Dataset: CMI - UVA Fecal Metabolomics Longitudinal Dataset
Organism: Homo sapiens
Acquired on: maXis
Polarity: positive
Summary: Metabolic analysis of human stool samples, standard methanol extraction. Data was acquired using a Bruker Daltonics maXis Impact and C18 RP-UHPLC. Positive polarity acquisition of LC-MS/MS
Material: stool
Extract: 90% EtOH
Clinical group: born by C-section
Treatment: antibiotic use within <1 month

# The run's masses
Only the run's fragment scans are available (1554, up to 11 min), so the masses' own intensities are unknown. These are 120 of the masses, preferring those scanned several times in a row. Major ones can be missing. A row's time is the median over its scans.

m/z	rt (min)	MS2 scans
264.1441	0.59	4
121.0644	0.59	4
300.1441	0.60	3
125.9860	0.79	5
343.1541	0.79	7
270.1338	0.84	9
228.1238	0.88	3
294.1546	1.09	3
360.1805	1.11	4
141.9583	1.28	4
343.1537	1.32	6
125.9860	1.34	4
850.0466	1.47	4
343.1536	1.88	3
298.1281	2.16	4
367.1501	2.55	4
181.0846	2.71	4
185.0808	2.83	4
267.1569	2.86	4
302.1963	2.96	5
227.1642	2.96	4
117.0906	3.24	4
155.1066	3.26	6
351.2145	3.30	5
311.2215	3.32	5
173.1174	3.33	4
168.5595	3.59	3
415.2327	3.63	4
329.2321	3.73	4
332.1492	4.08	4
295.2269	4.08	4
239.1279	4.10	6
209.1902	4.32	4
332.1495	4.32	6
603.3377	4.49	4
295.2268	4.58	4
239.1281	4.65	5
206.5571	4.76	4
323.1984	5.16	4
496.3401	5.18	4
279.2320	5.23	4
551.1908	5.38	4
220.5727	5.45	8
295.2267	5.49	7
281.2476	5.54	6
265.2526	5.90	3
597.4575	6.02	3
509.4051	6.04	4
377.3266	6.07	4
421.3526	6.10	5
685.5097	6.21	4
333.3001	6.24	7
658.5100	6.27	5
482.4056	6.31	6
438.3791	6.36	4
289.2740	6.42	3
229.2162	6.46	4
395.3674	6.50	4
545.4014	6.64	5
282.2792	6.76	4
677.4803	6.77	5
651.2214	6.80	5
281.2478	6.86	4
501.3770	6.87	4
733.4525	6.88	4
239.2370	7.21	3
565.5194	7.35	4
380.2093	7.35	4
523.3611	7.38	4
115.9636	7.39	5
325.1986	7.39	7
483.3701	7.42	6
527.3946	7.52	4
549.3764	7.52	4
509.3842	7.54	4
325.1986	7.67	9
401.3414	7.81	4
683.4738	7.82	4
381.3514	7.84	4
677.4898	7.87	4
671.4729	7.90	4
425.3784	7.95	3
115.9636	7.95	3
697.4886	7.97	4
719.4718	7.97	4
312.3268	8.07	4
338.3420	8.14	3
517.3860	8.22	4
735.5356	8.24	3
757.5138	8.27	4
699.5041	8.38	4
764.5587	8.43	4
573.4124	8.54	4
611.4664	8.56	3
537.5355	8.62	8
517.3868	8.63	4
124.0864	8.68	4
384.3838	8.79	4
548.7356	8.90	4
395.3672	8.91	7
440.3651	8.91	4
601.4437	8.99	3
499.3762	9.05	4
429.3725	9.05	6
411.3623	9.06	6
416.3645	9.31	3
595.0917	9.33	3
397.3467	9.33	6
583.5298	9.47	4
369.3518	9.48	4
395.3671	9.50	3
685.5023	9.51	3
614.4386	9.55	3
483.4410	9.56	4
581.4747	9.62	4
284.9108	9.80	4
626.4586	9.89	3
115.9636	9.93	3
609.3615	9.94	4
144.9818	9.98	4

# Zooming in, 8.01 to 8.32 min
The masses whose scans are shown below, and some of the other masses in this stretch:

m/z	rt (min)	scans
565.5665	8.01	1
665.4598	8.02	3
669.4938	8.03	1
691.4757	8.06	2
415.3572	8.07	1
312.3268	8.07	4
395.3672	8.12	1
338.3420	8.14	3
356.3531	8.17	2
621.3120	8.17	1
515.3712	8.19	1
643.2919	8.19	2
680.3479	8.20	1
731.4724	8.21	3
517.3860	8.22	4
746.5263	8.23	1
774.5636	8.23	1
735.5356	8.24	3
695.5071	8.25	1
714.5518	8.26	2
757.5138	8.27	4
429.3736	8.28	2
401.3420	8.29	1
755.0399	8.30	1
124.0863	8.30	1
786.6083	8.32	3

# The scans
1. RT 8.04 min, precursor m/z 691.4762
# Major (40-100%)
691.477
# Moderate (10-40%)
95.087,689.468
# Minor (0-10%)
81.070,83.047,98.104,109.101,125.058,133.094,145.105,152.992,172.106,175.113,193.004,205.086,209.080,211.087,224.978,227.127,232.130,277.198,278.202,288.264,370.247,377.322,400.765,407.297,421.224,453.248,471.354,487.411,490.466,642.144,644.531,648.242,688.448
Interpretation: Fragments with one fitting formula: 109.101 C8H13+, 81.070 C6H9+. Formula: undetermined. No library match.

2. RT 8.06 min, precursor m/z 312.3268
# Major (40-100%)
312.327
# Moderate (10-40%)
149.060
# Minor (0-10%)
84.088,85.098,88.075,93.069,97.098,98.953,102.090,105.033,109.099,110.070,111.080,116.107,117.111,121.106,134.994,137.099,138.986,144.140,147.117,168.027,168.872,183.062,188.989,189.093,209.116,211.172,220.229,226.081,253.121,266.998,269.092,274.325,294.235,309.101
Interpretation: The ion is C20H42NO+. A better scan would help confirm this.

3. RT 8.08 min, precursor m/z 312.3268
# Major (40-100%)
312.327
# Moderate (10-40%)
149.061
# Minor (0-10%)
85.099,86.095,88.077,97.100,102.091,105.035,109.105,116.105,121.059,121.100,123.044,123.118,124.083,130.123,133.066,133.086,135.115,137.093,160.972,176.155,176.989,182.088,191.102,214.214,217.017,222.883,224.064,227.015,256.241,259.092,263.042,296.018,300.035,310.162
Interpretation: The ion is C20H42NO+. A better scan would help confirm this.

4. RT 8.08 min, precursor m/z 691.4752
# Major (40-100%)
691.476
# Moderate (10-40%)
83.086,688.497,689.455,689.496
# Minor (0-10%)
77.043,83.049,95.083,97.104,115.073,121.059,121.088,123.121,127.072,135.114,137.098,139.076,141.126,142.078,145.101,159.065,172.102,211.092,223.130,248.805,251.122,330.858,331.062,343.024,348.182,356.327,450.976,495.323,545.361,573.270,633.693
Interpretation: Fragments with one fitting formula: 159.065 C7H11O4+, 145.101 C11H13+, 83.049 C5H7O+. Formula: undetermined. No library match.

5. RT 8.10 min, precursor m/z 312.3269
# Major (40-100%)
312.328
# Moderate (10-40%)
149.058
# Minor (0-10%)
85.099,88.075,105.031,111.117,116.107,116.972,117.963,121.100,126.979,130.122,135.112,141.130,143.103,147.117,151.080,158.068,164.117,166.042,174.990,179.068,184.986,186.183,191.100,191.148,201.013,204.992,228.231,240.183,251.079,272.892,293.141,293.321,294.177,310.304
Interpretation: Fragments with one fitting formula: 130.122 C7H16NO+, 116.107 C6H14NO+, 111.117 C8H15+, 88.075 C4H10NO+. Formula: undetermined. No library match.

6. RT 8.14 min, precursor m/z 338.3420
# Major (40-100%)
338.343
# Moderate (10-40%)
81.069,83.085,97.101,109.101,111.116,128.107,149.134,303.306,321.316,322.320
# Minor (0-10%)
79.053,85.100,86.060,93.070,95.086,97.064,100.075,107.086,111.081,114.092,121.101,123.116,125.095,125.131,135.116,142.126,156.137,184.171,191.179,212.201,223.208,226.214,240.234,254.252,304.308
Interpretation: C22H44NO+; most likely C22H43NO as [M+H]+. No structure assigned. Estimated probability 0.97. Class: Fatty Acyls.
Fragment ions:
- 81.069 C6H9+
- 83.085 C6H11+
- 85.100 C6H13+
- 86.060 C4H8NO+
- 93.070 C7H9+
- 95.086 C7H11+
- 97.064 C6H9O+
- 97.101 C7H13+
- 100.075 C5H10NO+
- 107.086 C8H11+
- 109.101 C8H13+
- 111.116 C8H15+
- 114.092 C6H12NO+
- 121.101 C9H13+
- 123.116 C9H15+
- 125.095 C8H13O+
- 128.107 C7H14NO+
- 135.116 C10H15+
- 156.137 C9H18NO+
- 212.201 C13H26NO+
- 338.343 C22H44NO+ (precursor)

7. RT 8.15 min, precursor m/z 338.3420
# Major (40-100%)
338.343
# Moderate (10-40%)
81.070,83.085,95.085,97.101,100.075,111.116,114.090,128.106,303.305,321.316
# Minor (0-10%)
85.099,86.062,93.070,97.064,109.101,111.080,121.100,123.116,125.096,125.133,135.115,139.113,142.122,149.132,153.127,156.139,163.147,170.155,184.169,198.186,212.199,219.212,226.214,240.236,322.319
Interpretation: The ion is C22H44NO+. Estimated probability 1.00. Class: Fatty Acyls.
Fragment ions:
- 81.070 C6H9+
- 83.085 C6H11+
- 93.070 C7H9+
- 95.085 C7H11+
- 97.064 C6H9O+
- 97.101 C7H13+
- 100.075 C5H10NO+
- 109.101 C8H13+
- 111.080 C7H11O+
- 111.116 C8H15+
- 114.090 C6H12NO+
- 121.100 C9H13+
- 123.116 C9H15+
- 125.096 C8H13O+
- 125.133 C9H17+
- 128.106 C7H14NO+
- 142.122 C8H16NO+
- 149.132 C11H17+
- 153.127 C10H17O+
- 156.139 C9H18NO+
- 163.147 C12H19+
- 184.169 C11H22NO+
- 198.186 C12H24NO+
- 338.343 C22H44NO+ (precursor)

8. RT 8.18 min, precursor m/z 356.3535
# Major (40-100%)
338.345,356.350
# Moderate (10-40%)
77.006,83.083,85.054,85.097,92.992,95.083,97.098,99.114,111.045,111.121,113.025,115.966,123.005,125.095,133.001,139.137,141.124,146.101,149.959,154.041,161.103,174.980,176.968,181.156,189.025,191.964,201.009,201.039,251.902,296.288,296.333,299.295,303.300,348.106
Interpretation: Best ion formula, uncertain: C22H46NO2+. A better scan would help confirm this. Some main peaks are unassigned, so the spectrum may be mixed.

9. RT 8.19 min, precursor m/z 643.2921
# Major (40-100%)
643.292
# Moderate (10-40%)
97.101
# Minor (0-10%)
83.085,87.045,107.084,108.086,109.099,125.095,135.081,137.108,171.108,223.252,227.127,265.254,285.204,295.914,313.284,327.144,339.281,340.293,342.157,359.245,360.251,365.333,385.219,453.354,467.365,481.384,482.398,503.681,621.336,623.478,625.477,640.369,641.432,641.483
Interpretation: The ion is C33H50NaO7P2+. This ion alone may not settle the call.

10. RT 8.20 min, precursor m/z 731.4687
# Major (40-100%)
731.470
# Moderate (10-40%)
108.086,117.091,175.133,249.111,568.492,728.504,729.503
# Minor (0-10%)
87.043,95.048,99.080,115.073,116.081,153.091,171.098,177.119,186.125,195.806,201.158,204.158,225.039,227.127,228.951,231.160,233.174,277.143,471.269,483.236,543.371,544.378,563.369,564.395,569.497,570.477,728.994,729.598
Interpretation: Fragments with one fitting formula: 117.091 C6H13O2+, 99.080 C6H11O+, 87.043 C4H7O2+. Formula: undetermined. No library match.

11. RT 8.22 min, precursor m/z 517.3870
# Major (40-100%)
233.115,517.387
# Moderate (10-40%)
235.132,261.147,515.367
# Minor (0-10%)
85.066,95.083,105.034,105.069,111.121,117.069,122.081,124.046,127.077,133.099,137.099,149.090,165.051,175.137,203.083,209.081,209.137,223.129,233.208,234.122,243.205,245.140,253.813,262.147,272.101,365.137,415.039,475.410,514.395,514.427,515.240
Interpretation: Fragments with one fitting formula: 122.081 C4H12NO3+, 117.069 C9H9+. Formula: undetermined. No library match.

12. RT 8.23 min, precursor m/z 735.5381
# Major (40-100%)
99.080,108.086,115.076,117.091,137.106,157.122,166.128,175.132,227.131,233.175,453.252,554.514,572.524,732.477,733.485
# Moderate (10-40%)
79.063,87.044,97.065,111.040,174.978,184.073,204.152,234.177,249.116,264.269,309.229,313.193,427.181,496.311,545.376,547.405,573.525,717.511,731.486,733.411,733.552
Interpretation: Fragments with one fitting formula: 157.122 C9H17O2+, 117.091 C6H13O2+, 99.080 C6H11O+, 97.065 C6H9O+, 87.044 C4H7O2+. Formula: undetermined. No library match.

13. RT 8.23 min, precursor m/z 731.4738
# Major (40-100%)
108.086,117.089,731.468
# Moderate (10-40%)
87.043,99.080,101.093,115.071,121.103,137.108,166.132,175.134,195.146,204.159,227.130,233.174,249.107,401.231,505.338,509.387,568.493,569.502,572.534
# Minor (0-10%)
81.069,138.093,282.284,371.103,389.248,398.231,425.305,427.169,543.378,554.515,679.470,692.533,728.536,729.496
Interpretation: Fragments with one fitting formula: 99.080 C6H11O+, 87.043 C4H7O2+, 81.069 C6H9+. Formula: undetermined. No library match.

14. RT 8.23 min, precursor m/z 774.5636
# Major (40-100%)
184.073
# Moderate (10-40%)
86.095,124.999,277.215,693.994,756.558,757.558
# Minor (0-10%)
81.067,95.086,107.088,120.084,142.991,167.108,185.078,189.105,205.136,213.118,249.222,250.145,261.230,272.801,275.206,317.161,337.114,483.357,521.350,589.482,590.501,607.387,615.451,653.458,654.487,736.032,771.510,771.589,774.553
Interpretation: C42H81NO9P+; most likely C42H80NO9P as [M+H]+. No structure assigned. Estimated probability 0.83. Class: Glycerophospholipids.
Fragment ions:
- 124.999 C2H6O4P+
- 184.073 C5H15NO4P+
- 277.215 C18H29O2+
- 483.357 C28H52O4P+
- 757.558 C42H80NO8P+•

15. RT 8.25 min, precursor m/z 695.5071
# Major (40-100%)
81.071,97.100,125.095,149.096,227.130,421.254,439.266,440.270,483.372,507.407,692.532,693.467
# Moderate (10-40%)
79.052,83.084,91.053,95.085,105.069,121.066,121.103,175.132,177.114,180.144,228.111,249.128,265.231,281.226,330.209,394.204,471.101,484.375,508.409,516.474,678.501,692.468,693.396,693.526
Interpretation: Fragments with one fitting formula: 149.096 C10H13O+, 125.095 C8H13O+, 105.069 C8H9+, 95.085 C7H11+. Formula: undetermined. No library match.

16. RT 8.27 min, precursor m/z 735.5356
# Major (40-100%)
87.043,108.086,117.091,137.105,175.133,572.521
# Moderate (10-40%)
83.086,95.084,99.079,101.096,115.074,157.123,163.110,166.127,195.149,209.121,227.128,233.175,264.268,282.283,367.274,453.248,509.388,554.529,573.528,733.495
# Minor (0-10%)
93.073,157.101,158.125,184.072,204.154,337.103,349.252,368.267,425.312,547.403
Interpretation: Fragments with one fitting formula: 157.101 C12H13+, 117.091 C6H13O2+, 101.096 C6H13O+, 87.043 C4H7O2+. Formula: undetermined. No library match.

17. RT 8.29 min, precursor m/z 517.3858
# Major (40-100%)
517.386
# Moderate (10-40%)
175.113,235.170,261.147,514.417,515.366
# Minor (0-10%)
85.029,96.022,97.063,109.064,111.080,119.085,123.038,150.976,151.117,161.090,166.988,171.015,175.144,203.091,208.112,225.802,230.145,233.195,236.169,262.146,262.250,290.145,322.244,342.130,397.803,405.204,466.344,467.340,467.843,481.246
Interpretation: Fragments with one fitting formula: 119.085 C9H11+, 85.029 C4H5O2+. Formula: undetermined. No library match.

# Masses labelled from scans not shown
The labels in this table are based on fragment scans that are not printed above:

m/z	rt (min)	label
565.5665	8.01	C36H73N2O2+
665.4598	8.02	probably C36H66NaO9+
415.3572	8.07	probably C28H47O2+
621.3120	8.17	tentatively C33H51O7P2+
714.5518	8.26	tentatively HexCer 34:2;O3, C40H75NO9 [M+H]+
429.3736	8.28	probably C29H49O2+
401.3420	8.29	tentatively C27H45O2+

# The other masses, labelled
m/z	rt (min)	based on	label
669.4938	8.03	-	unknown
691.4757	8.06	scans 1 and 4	unknown
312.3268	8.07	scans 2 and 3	probably C20H42NO+
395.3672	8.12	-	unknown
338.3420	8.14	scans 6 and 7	probably C22H43NO [M+H]+
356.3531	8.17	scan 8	tentatively C22H46NO2+ (the spectrum may be mixed)
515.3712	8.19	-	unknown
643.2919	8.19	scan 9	probably C33H50NaO7P2+
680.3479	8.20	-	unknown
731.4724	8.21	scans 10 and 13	unknown
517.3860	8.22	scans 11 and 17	unknown
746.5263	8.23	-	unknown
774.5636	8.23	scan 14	probably C42H80NO9P [M+H]+
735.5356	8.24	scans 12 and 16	unknown
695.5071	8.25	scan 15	unknown
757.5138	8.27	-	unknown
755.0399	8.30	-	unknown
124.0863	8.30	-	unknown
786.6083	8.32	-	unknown